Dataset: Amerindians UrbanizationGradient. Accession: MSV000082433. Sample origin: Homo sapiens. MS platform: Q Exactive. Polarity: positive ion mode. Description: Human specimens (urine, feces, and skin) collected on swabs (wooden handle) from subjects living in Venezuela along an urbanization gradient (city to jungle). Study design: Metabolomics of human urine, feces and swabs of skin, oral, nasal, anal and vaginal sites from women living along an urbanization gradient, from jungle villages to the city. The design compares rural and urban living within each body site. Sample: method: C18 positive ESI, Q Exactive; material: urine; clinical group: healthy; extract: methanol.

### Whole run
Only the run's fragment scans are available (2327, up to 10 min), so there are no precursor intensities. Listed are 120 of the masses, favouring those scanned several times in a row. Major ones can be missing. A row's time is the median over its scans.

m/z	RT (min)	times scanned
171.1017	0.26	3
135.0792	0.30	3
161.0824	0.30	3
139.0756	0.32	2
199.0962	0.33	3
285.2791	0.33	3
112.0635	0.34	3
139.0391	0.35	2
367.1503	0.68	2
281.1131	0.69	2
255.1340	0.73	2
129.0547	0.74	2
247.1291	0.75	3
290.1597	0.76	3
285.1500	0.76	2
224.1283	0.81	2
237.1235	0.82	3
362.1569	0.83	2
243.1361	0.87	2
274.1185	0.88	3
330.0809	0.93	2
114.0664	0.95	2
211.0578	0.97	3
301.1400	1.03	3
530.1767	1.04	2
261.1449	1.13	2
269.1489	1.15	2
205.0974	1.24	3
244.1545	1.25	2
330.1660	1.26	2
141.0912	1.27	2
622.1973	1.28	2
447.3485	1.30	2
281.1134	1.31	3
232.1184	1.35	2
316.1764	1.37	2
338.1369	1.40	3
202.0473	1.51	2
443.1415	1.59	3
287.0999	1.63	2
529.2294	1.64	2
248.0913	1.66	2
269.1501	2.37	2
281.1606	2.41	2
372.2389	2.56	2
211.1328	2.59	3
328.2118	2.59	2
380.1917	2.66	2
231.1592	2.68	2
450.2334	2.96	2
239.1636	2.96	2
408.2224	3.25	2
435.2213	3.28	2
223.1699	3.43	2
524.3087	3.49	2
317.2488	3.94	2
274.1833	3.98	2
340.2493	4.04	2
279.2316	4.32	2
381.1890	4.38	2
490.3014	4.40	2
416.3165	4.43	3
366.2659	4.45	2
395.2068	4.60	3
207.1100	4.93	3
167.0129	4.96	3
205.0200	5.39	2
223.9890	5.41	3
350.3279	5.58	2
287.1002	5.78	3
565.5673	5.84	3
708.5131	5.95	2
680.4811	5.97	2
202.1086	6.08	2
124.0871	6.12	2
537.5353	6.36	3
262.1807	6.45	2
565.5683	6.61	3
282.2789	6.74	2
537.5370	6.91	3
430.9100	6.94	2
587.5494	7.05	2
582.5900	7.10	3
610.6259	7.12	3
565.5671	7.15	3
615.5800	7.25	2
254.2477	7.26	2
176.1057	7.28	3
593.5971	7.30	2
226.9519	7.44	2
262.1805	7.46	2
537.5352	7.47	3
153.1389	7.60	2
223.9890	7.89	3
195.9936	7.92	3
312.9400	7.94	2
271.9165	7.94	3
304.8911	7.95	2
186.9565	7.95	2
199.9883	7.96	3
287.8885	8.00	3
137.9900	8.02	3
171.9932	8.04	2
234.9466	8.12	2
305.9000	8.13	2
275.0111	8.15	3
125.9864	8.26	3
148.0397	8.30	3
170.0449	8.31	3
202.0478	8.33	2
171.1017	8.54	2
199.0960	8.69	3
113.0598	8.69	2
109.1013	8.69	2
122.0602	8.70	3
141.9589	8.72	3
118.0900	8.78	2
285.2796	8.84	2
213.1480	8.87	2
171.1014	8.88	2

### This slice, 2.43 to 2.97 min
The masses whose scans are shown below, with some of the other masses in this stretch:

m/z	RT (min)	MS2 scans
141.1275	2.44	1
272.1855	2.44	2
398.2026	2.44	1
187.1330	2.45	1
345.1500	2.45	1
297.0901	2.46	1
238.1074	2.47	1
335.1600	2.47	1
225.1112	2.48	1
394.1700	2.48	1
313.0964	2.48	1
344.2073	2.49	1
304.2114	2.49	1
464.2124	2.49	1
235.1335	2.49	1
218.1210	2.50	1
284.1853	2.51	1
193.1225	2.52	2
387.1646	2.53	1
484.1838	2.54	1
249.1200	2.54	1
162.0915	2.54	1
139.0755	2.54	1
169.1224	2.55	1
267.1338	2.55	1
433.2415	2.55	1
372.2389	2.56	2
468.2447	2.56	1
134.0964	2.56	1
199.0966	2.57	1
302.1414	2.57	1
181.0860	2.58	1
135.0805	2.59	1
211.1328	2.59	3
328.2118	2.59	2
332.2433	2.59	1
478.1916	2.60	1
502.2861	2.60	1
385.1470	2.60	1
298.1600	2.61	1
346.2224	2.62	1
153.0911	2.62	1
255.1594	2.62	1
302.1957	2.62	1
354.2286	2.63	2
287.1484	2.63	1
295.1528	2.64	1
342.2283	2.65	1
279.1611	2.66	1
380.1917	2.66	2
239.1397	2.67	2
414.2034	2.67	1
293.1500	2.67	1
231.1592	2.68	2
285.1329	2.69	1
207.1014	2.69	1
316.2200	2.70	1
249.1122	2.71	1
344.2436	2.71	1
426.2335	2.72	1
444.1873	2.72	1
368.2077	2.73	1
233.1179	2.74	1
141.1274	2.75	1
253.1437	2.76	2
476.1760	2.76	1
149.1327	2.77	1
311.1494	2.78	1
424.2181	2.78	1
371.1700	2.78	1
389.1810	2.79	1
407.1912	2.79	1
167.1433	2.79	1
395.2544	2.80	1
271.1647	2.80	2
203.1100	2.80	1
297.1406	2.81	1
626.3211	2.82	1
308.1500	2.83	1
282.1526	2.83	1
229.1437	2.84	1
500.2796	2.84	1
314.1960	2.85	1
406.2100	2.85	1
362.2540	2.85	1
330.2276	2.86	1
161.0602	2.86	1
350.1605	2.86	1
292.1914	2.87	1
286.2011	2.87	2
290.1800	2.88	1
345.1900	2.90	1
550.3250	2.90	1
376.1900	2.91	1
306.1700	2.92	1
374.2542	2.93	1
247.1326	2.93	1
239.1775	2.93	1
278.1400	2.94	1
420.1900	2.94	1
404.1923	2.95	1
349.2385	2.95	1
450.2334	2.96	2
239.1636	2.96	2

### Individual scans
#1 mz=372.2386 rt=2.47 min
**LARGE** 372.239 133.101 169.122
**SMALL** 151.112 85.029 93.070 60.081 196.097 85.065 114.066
Ion C19H34NO6+, likely [M+H]+ of C19H33NO6; structure open. This scan alone may not settle the call. Confidence 0.72.
Fragment ions: 60.081 C3H10N+; 85.029 C4H5O2+; 85.065 C5H9O+; 93.070 C7H9+; 133.101 C10H13+; 151.112 C10H15O+; 169.122 C10H17O2+; 196.097 C10H14NO3+; 372.239 C19H34NO6+ precursor

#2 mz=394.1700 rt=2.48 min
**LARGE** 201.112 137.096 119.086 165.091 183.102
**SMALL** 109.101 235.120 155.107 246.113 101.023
Ion C16H28NO10+, likely [M+NH4]+ of C16H24O10; structure open. Confidence 0.98.
Fragment ions: 101.023 C4H5O3+; 109.101 C8H13+; 119.086 C9H11+; 137.096 C9H13O+; 155.107 C9H15O2+; 165.091 C10H13O2+; 183.102 C10H15O3+; 201.112 C10H17O4+; 235.120 C13H17NO3+•; 246.113 C14H16NO3+

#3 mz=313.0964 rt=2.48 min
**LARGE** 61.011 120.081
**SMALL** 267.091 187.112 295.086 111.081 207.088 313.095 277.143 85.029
Precursor loses H2O to 295.086, CH2O2 to 267.091. Tentative formulas, best first: C12H17N4O4S+, score 0.52. Top candidate: [M+H]+ of C12H16N4O4S. Under C12H17N4O4S+: assigned ions: 295.086 C12H15N4O3S+, 267.091 C11H15N4O2S+, 207.088 C9H11N4O2+, 120.081 C8H10N+, 111.081 C7H11O+, 85.029 C4H5O2+, 61.011 C2H5S+.

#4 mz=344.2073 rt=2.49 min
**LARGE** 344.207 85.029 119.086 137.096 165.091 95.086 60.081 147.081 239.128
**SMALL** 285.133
CAR 10:2;O2, C17H29NO6, [M+H]+; acylcarnitine by its class-specific fragments.
Fragment ions: 60.081 C3H10N+; 85.029 C4H5O2+; 95.086 C7H11+; 119.086 C9H11+; 137.096 C9H13O+; 147.081 C10H11O+; 165.091 C10H13O2+; 239.128 C13H19O4+; 285.133 C14H21O6+ (C3H9N lost); 344.207 C17H30NO6+ precursor

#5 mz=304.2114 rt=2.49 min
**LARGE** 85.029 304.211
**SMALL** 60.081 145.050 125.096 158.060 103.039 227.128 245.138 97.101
[M+H]+ of CAR 8:0;O, C15H29NO5 (rule-based lipid annotation).
Fragment ions: 60.081 C3H10N+; 85.029 C4H5O2+; 97.101 C7H13+; 103.039 C4H7O3+; 125.096 C8H13O+; 145.050 C6H9O4+; 227.128 C12H19O4+; 245.138 C12H21O5+ (C3H9N lost); 304.211 C15H30NO5+ precursor

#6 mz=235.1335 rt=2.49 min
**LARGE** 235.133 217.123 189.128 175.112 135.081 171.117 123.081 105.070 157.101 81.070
Ion formula C14H19O3+; adduct and structure open. Confidence 1.00.
Fragment ions: 81.070 C6H9+; 105.070 C8H9+; 123.081 C8H11O+; 135.081 C9H11O+; 157.101 C12H13+ (C2H6O3 lost); 171.117 C13H15+ (CH2O2 + H2O lost); 175.112 C12H15O+ (C2H4O2 lost); 189.128 C13H17O+ (CH2O2 lost); 217.123 C14H17O2+ (H2O lost); 235.133 C14H19O3+ precursor

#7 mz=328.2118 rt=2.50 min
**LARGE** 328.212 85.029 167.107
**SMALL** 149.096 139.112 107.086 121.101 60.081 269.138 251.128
CAR 10:2;O, C17H29NO5, [M+H]+; acylcarnitine by its class-specific fragments.
Fragment ions: 60.081 C3H10N+; 85.029 C4H5O2+; 107.086 C8H11+; 121.101 C9H13+; 139.112 C9H15O+; 149.096 C10H13O+; 167.107 C10H15O2+; 251.128 C14H19O4+; 269.138 C14H21O5+ (C3H9N lost); 328.212 C17H30NO5+ precursor

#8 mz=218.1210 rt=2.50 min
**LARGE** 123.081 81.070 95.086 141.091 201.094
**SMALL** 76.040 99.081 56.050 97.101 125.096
Ion formula probably C10H20NO2S+. Confidence 0.68.
Fragment ions: 56.050 C3H6N+; 76.040 C2H6NO2+; 81.070 C6H9+; 95.086 C7H11+; 97.101 C7H13+; 99.081 C6H11O+; 123.081 C8H11O+; 125.096 C8H13O+ (C2H7NOS lost); 141.091 C8H13O2+ (C2H7NS lost); 201.094 C10H17O2S+ (NH3 lost)

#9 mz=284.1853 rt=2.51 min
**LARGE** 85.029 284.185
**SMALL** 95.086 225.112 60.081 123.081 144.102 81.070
Lipid: CAR 8:2 (C15H25NO4, [M+H]+).
Fragment ions: 60.081 C3H10N+; 85.029 C4H5O2+; 95.086 C7H11+; 123.081 C8H11O+; 225.112 C12H17O4+ (C3H9N lost); 284.185 C15H26NO4+ precursor

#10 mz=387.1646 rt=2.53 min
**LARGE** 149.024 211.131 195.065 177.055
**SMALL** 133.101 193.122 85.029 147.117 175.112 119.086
Precursor loses C6H8O6 to 211.131. Low-mass fragments fit 147.117 C11H15+, 133.101 C10H13+, 119.086 C9H11+, 85.029 C4H5O2+.

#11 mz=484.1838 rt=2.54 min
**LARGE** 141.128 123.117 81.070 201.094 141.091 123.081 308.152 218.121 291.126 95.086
Precursor loses C6H8O6 to 308.152. Tentative formulas, best first: C19H34NO11S+, score 0.58. Top candidate: [M+H]+ of C19H33NO11S. Under C19H34NO11S+: assigned product ions: 308.152 C13H26NO5S+, 291.126 C13H23O5S+, 218.121 C10H20NO2S+, 201.094 C10H17O2S+, 141.128 C9H17O+, 141.091 C8H13O2+, 123.117 C9H15+, 123.081 C8H11O+, 95.086 C7H11+, 81.070 C6H9+.

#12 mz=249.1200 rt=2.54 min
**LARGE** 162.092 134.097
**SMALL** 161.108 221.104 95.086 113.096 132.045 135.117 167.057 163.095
Low-mass fragments fit 134.097 C9H12N+, 95.086 C7H11+.

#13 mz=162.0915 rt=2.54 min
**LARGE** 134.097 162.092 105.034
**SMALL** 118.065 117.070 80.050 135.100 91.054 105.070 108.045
Ion formula C10H12NO+; adduct and structure open. Confidence 1.00.
Fragment ions: 80.050 C5H6N+ (C5H6O lost); 91.054 C7H7+ (C3H5NO lost); 105.034 C7H5O+ (C3H7N lost); 105.070 C8H9+ (C2H3NO lost); 108.045 C6H6NO+ (C4H6 lost); 117.070 C9H9+ (CH3NO lost); 118.065 C8H8N+ (C2H4O lost); 134.097 C9H12N+ (CO lost); 162.092 C10H12NO+ precursor

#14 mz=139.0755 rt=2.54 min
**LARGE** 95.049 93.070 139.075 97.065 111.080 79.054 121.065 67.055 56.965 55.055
Ion formula C8H11O2+; adduct and structure open. Confidence 1.00.
Fragment ions: 55.055 C4H7+ (C4H4O2 lost); 67.055 C5H7+ (C3H4O2 lost); 79.054 C6H7+ (C2H4O2 lost); 93.070 C7H9+ (CH2O2 lost); 95.049 C6H7O+ (C2H4O lost); 97.065 C6H9O+ (C2H2O lost); 111.080 C7H11O+ (CO lost); 121.065 C8H9O+ (H2O lost); 139.075 C8H11O2+ precursor

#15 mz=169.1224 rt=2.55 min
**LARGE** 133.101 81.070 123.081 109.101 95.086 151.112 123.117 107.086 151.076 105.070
Ion formula C10H17O2+; adduct and structure open. Confidence 1.00.
Fragment ions: 81.070 C6H9+ (C4H8O2 lost); 95.086 C7H11+ (C3H6O2 lost); 105.070 C8H9+; 107.086 C8H11+ (C2H6O2 lost); 109.101 C8H13+ (C2H4O2 lost); 123.081 C8H11O+ (C2H6O lost); 123.117 C9H15+ (CH2O2 lost); 133.101 C10H13+ (2 H2O lost); 151.112 C10H15O+ (H2O lost)

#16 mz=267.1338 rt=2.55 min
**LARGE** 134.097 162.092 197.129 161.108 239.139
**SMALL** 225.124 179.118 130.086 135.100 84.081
Ion C13H19N2O4+, likely [M+H]+ of C13H18N2O4; structure open. Confidence 0.91. Class: Carboxylic acids and derivatives.
Fragment ions: 134.097 C9H12N+; 161.108 C10H13N2+; 162.092 C10H12NO+; 179.118 C10H15N2O+ (C3H4O3 lost); 197.129 C10H17N2O2+ (C3H2O2 lost); 225.124 C11H17N2O3+ (C2H2O lost); 239.139 C12H19N2O3+ (CO lost)
Possible structures for C13H18N2O4 [M+H]+ (probability): CC(=O)NC(CCCCn1cccc1C=O)C(=O)O (in silico): 19%; none of these: 81%

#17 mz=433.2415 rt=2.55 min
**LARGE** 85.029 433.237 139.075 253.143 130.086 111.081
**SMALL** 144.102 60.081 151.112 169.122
Low-mass fragments fit 85.029 C4H5O2+, 60.081 C3H10N+. Commonly read as 85.029 (the acylcarnitine marker), though other structures fit.

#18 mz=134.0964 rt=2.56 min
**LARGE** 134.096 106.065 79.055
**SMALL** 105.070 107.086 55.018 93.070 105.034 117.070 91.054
Ion formula C9H12N+; adduct and structure open. Confidence 1.00.
Fragment ions: 79.055 C6H7+ (C3H5N lost); 91.054 C7H7+ (C2H5N lost); 93.070 C7H9+ (C2H3N lost); 105.070 C8H9+ (CH3N lost); 106.065 C7H8N+ (C2H4 lost); 107.086 C8H11+ (HCN lost); 117.070 C9H9+ (NH3 lost); 134.096 C9H12N+ precursor

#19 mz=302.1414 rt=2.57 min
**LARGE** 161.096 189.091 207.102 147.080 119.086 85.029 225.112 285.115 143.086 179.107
Ion C14H24NO4S+, likely [M+NH4]+ of C14H20O4S; structure open. Confidence 0.92.
Fragment ions: 85.029 C4H5O2+; 119.086 C9H11+; 143.086 C11H11+; 147.080 C10H11O+; 161.096 C11H13O+; 179.107 C11H15O2+; 189.091 C12H13O2+; 207.102 C12H15O3+; 225.112 C12H17O4+ (C2H7NS lost); 285.115 C14H21O4S+ (NH3 lost)

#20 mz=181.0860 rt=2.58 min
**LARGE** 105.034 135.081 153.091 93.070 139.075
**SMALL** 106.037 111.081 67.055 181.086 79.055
Ion formula C10H13O3+; adduct and structure open. Confidence 1.00.
Fragment ions: 67.055 C5H7+; 79.055 C6H7+; 93.070 C7H9+ (C3H4O3 lost); 105.034 C7H5O+ (C3H8O2 lost); 111.081 C7H11O+ (C3H2O2 lost); 135.081 C9H11O+ (CH2O2 lost); 139.075 C8H11O2+ (C2H2O lost); 153.091 C9H13O2+ (CO lost); 181.086 C10H13O3+ precursor

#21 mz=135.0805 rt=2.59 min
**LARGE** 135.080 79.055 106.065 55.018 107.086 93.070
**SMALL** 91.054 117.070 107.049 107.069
Ion formula C9H11O+; adduct and structure open. Confidence 1.00.
Fragment ions: 55.018 C3H3O+ (C6H8 lost); 79.055 C6H7+ (C3H4O lost); 91.054 C7H7+ (C2H4O lost); 93.070 C7H9+ (C2H2O lost); 107.049 C7H7O+ (C2H4 lost); 107.086 C8H11+ (CO lost); 117.070 C9H9+ (H2O lost); 135.080 C9H11O+ precursor

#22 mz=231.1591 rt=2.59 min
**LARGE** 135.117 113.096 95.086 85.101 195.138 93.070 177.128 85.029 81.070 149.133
Ion C12H23O4+, likely [M+H]+ of C12H22O4; structure open. Confidence 0.98.
Fragment ions: 81.070 C6H9+; 85.029 C4H5O2+; 85.101 C6H13+; 93.070 C7H9+; 95.086 C7H11+; 113.096 C7H13O+; 135.117 C10H15+; 149.133 C11H17+; 177.128 C12H17O+ (3 H2O lost); 195.138 C12H19O2+ (2 H2O lost)

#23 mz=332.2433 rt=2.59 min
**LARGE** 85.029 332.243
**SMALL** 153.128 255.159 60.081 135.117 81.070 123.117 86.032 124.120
Fragments are those of a acylcarnitine. Mass fits CAR 10:0;O, C17H33NO5, as [M+H]+.
Fragment ions: 60.081 C3H10N+; 81.070 C6H9+; 85.029 C4H5O2+; 123.117 C9H15+; 135.117 C10H15+; 153.128 C10H17O+; 255.159 C14H23O4+; 332.243 C17H34NO5+ precursor

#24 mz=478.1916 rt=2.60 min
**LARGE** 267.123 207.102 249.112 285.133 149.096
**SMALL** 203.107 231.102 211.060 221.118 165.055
Ion C20H32NO12+, likely [M+NH4]+ of C20H28O12; structure open. Confidence 0.99.
Fragment ions: 149.096 C10H13O+; 165.055 C9H9O3+; 203.107 C13H15O2+; 207.102 C12H15O3+; 211.060 C10H11O5+; 221.118 C13H17O3+; 231.102 C14H15O3+; 249.112 C14H17O4+; 267.123 C14H19O5+; 285.133 C14H21O6+

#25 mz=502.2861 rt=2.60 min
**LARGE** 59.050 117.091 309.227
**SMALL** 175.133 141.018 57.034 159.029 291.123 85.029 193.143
Ion C21H44NO12+, likely [M+NH4]+ of C21H40O12; structure open. Confidence 0.99. Class: Organooxygen compounds.
Fragment ions: 57.034 C3H5O+; 59.050 C3H7O+; 85.029 C4H5O2+; 117.091 C6H13O2+; 141.018 C6H5O4+; 159.029 C6H7O5+; 175.133 C9H19O3+; 309.227 C15H33O6+

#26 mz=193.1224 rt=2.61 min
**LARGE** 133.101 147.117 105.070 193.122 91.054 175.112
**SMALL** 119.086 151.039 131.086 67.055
Ion formula C12H17O2+; adduct and structure open. Confidence 1.00.
Fragment ions: 67.055 C5H7+; 91.054 C7H7+; 105.070 C8H9+ (C4H8O2 lost); 119.086 C9H11+ (C3H6O2 lost); 131.086 C10H11+ (C2H6O2 lost); 133.101 C10H13+ (C2H4O2 lost); 147.117 C11H15+ (CH2O2 lost); 175.112 C12H15O+ (H2O lost); 193.122 C12H17O2+ precursor

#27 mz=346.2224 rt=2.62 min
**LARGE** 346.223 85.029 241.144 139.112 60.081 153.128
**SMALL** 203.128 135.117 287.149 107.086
acylcarnitine; CAR 10:1;O2; C17H31NO6; [M+H]+. The places of the oxygens and of any double bond are not determined.
Fragment ions: 60.081 C3H10N+; 85.029 C4H5O2+; 107.086 C8H11+; 135.117 C10H15+; 139.112 C9H15O+; 153.128 C10H17O+; 203.128 C10H19O4+; 241.144 C13H21O4+; 287.149 C14H23O6+ (C3H9N lost); 346.223 C17H32NO6+ precursor

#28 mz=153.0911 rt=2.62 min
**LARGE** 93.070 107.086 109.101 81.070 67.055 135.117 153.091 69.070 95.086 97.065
Ion formula C9H13O2+; adduct and structure open. Confidence 1.00.
Fragment ions: 67.055 C5H7+ (C4H6O2 lost); 69.070 C5H9+ (C4H4O2 lost); 81.070 C6H9+ (C3H4O2 lost); 93.070 C7H9+ (C2H4O2 lost); 95.086 C7H11+ (C2H2O2 lost); 97.065 C6H9O+ (C3H4O lost); 107.086 C8H11+ (CH2O2 lost); 109.101 C8H13+ (CO2 lost); 153.091 C9H13O2+ precursor

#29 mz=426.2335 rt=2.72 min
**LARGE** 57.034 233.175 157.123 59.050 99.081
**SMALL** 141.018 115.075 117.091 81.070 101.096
Ion C18H36NO10+, likely [M+NH4]+ of C18H32O10; structure open. Confidence 0.98.
Fragment ions: 57.034 C3H5O+; 59.050 C3H7O+; 81.070 C6H9+; 99.081 C6H11O+; 101.096 C6H13O+; 115.075 C6H11O2+; 117.091 C6H13O2+; 141.018 C6H5O4+; 157.123 C9H17O2+; 233.175 C12H25O4+

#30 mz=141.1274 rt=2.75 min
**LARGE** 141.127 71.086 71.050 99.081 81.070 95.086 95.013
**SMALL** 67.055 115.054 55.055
Ion formula C9H17O+; adduct and structure open. Possibly formed in the source. Confidence 1.00.
Fragment ions: 55.055 C4H7+ (C5H10O lost); 67.055 C5H7+ (C4H10O lost); 71.050 C4H7O+ (C5H10 lost); 71.086 C5H11+ (C4H6O lost); 81.070 C6H9+ (C3H8O lost); 95.086 C7H11+ (C2H6O lost); 99.081 C6H11O+ (C3H6 lost); 141.127 C9H17O+ precursor

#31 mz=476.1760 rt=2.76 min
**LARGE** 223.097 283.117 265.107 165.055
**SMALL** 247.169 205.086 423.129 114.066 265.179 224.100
Ion C20H30NO12+, likely [M+NH4]+ of C20H26O12; structure open. Confidence 0.97.
Fragment ions: 165.055 C9H9O3+; 205.086 C12H13O3+; 223.097 C12H15O4+; 247.169 C16H23O2+; 265.107 C14H17O5+; 265.179 C16H25O3+; 283.117 C14H19O6+; 423.129 C20H23O10+ (2 H2O + NH3 lost)

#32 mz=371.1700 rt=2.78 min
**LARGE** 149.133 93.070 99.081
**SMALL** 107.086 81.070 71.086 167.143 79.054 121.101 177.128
Ion formula C18H27O8+; adduct and structure open. Another ion of the same compound would help confirm this. Confidence 0.97.
Fragment ions: 71.086 C5H11+; 79.054 C6H7+; 81.070 C6H9+; 93.070 C7H9+; 99.081 C6H11O+; 107.086 C8H11+; 121.101 C9H13+; 149.133 C11H17+; 167.143 C11H19O+; 177.128 C12H17O+

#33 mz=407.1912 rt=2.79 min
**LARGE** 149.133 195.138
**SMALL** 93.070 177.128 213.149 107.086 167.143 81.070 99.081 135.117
Ion C18H31O10+, likely [M+H]+ of C18H30O10; structure open. Confidence 0.96.
Fragment ions: 81.070 C6H9+; 93.070 C7H9+; 99.081 C6H11O+; 107.086 C8H11+; 135.117 C10H15+; 149.133 C11H17+; 167.143 C11H19O+; 177.128 C12H17O+; 195.138 C12H19O2+; 213.149 C12H21O3+

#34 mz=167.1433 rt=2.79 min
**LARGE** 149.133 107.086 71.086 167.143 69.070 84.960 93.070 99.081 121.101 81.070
Ion C11H19O+, likely [M+H]+ of C11H18O; structure open. Confidence 0.75.
Fragment ions: 69.070 C5H9+ (C6H10O lost); 71.086 C5H11+ (C6H8O lost); 81.070 C6H9+ (C5H10O lost); 93.070 C7H9+ (C4H10O lost); 99.081 C6H11O+ (C5H8 lost); 107.086 C8H11+ (C3H8O lost); 121.101 C9H13+ (C2H6O lost); 149.133 C11H17+ (H2O lost); 167.143 C11H19O+ precursor

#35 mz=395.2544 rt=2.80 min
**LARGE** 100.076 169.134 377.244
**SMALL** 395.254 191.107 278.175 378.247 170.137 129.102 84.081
Ion formula probably C21H35N2O5+. Confidence 0.73.
Fragment ions: 100.076 C5H10NO+; 169.134 C9H17N2O+; 191.107 C12H15O2+; 278.175 C16H24NO3+; 377.244 C21H33N2O4+ (H2O lost); 395.254 C21H35N2O5+ precursor

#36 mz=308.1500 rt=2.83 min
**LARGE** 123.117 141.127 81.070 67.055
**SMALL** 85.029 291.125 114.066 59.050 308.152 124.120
Ion C16H22NO5+; neutral C16H18O5, RDBE 8; structure open.
Fragment ions: 59.050 C3H7O+; 67.055 C5H7+; 81.070 C6H9+; 85.029 C4H5O2+; 123.117 C9H15+; 141.127 C9H17O+; 291.125 C16H19O5+ (NH3 lost); 308.152 C16H22NO5+ precursor

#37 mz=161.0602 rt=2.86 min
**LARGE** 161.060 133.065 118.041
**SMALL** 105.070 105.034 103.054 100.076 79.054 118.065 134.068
Ion formula C10H9O2+; adduct and structure open. Confidence 0.99.
Fragment ions: 79.054 C6H7+ (C4H2O2 lost); 103.054 C8H7+ (C2H2O2 lost); 105.034 C7H5O+ (C3H4O lost); 105.070 C8H9+ (C2O2 lost); 118.041 C8H6O+•; 133.065 C9H9O+ (CO lost); 161.060 C10H9O2+ precursor

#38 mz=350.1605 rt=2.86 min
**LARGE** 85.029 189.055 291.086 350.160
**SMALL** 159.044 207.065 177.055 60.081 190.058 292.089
Ion formula C18H24NO6+; adduct and structure open. Confidence 0.92.
Fragment ions: 85.029 C4H5O2+; 159.044 C10H7O2+; 189.055 C11H9O3+; 207.065 C11H11O4+; 291.086 C15H15O6+ (C3H9N lost); 350.160 C18H24NO6+ precursor

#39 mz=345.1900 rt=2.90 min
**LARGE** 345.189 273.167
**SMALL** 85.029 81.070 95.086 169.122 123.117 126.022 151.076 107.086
Ion formula probably C15H30NaO7+. Another ion of the same compound would help confirm this. Confidence 0.69.
Fragment ions: 81.070 C6H9+; 85.029 C4H5O2+; 95.086 C7H11+; 107.086 C8H11+; 123.117 C9H15+; 151.076 C9H11O2+; 169.122 C10H17O2+; 273.167 C12H26NaO5+ (C3H4O2 lost); 345.189 C15H30NaO7+ precursor

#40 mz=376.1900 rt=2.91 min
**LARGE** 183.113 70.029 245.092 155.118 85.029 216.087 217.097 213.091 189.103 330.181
Low-mass fragments fit 85.029 C4H5O2+, 70.029 C3H4NO+.

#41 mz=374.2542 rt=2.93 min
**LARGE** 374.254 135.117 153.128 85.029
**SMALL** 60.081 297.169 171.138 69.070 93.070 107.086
[M+H]+ of CAR 12:1;O2, C19H35NO6 (rule-based lipid annotation).
Fragment ions: 60.081 C3H10N+; 69.070 C5H9+; 85.029 C4H5O2+; 93.070 C7H9+; 107.086 C8H11+; 135.117 C10H15+; 153.128 C10H17O+; 171.138 C10H19O2+; 297.169 C16H25O5+; 374.254 C19H36NO6+ precursor

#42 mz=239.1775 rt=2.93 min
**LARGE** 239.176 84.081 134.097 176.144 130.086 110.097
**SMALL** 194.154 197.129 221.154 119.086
Low-mass fragments fit 134.097 C9H12N+, 119.086 C9H11+, 110.097 C7H12N+, 84.081 C5H10N+. Commonly read as 84.081 (lysine or pipecolate immonium), though other structures fit.

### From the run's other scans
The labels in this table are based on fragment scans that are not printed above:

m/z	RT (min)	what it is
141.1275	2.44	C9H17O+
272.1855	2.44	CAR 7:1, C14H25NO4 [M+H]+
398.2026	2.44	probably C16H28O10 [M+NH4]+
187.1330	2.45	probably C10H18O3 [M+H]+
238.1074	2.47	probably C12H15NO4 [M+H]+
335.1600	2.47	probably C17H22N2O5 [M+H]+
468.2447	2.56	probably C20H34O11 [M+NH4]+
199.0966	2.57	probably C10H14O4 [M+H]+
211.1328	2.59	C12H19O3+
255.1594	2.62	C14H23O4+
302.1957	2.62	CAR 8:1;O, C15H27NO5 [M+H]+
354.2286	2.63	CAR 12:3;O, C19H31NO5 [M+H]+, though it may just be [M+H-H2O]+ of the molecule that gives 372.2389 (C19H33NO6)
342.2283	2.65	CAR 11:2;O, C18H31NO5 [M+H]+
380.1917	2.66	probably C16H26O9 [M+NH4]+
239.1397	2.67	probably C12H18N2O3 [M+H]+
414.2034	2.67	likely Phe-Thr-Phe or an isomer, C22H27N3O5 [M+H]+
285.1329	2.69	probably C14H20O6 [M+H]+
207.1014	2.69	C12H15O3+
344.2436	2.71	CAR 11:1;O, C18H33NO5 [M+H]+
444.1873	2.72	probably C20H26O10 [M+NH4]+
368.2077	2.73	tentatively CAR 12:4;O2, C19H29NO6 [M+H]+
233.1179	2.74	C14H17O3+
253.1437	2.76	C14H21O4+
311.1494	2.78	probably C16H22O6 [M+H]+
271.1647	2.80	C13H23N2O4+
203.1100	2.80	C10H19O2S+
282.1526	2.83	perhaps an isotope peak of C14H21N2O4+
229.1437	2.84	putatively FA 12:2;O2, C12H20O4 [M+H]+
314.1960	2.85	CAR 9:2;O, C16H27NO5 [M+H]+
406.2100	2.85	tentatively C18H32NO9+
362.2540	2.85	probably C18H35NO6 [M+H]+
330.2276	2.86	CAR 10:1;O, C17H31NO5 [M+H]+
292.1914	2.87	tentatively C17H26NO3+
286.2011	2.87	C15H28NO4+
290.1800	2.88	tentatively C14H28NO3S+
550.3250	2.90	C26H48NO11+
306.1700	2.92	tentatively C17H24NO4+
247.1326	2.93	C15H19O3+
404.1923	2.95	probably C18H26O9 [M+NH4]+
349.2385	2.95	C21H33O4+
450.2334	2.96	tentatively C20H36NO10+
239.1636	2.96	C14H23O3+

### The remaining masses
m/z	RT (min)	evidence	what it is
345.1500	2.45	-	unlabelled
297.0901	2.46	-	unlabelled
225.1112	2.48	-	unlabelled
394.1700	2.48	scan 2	probably C16H24O10 [M+NH4]+
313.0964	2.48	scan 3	unlabelled
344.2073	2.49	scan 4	CAR 10:2;O2, C17H29NO6 [M+H]+
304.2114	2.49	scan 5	CAR 8:0;O, C15H29NO5 [M+H]+
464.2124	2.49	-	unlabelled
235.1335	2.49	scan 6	C14H19O3+
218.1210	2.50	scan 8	tentatively C10H20NO2S+
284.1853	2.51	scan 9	CAR 8:2, C15H25NO4 [M+H]+
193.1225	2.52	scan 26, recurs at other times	C12H17O2+ (perhaps background, or a peak's tail)
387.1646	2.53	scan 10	unlabelled
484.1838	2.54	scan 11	unlabelled
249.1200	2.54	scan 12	unlabelled
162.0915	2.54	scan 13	C10H12NO+
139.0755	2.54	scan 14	C8H11O2+
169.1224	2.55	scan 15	C10H17O2+
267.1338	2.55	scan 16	probably C13H18N2O4 [M+H]+
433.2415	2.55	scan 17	unlabelled
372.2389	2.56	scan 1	probably C19H33NO6 [M+H]+
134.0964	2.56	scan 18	C9H12N+
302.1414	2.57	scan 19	probably C14H20O4S [M+NH4]+
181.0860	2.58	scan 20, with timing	probably [M+H-H2O]+ of the molecule that gives 199.0966 (C10H14O4)
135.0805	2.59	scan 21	C9H11O+
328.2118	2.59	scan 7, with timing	CAR 10:2;O, C17H29NO5 [M+H]+, though it may just be [M+H-H2O]+ of the molecule that gives 346.2224 (CAR 10:1;O2)
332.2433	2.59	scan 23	CAR 10:0;O, C17H33NO5 [M+H]+
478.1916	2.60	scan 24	probably C20H28O12 [M+NH4]+
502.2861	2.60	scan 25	probably C21H40O12 [M+NH4]+
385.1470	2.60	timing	probably [M+Na]+ of the molecule that gives 380.1917 (C16H26O9)
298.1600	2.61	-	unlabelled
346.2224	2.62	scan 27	CAR 10:1;O2, C17H31NO6 [M+H]+
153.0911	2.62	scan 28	C9H13O2+
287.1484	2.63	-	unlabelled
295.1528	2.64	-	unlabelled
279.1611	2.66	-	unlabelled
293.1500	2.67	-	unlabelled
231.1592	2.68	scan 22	probably C12H22O4 [M+H]+
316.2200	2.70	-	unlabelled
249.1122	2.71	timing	probably [M+H-2H2O]+ of the molecule that gives 285.1329 (C14H20O6)
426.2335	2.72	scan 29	probably C18H32O10 [M+NH4]+
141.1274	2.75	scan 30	C9H17O+
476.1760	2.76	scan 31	probably C20H26O12 [M+NH4]+
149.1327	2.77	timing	probably [M+H-H2O]+ of the molecule that gives 167.1433 (C11H18O)
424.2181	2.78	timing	probably [M+NH4]+ of the molecule that gives 407.1912 (C18H30O10)
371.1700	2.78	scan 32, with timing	probably [M+H-2H2O]+ of the molecule that gives 407.1912 (C18H30O10)
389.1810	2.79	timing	probably [M+H-H2O]+ of the molecule that gives 407.1912 (C18H30O10)
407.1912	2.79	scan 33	probably C18H30O10 [M+H]+
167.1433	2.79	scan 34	probably C11H18O [M+H]+
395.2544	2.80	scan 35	tentatively C21H35N2O5+
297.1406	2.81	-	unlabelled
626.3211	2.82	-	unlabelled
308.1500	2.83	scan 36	C16H22NO5+
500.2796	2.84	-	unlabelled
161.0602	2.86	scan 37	C10H9O2+
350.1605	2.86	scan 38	C18H24NO6+
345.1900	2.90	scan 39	tentatively C15H30NaO7+
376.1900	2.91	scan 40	unlabelled
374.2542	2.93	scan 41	CAR 12:1;O2, C19H35NO6 [M+H]+
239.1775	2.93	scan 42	unlabelled
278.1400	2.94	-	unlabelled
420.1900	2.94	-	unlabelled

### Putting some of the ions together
- At 2.57 min, 2 masses probably come from one molecule, C10H14O4: 199.0966 [M+H]+ and 181.0860 [M+H-H2O]+.
- At 2.66 min, 2 masses probably come from one molecule, C16H26O9: 380.1917 [M+NH4]+ and 385.1470 [M+Na]+.
- At 2.69 min, 2 masses probably come from one molecule, C14H20O6: 285.1329 [M+H]+ and 249.1122 [M+H-2H2O]+.
- At 2.79 min, 4 masses probably come from one molecule, C18H30O10: 407.1912 [M+H]+, 424.2181 [M+NH4]+, 389.1810 [M+H-H2O]+ and 371.1700 [M+H-2H2O]+.
- At 2.79 min, 2 masses probably come from one molecule, C11H18O: 167.1433 [M+H]+ and 149.1327 [M+H-H2O]+.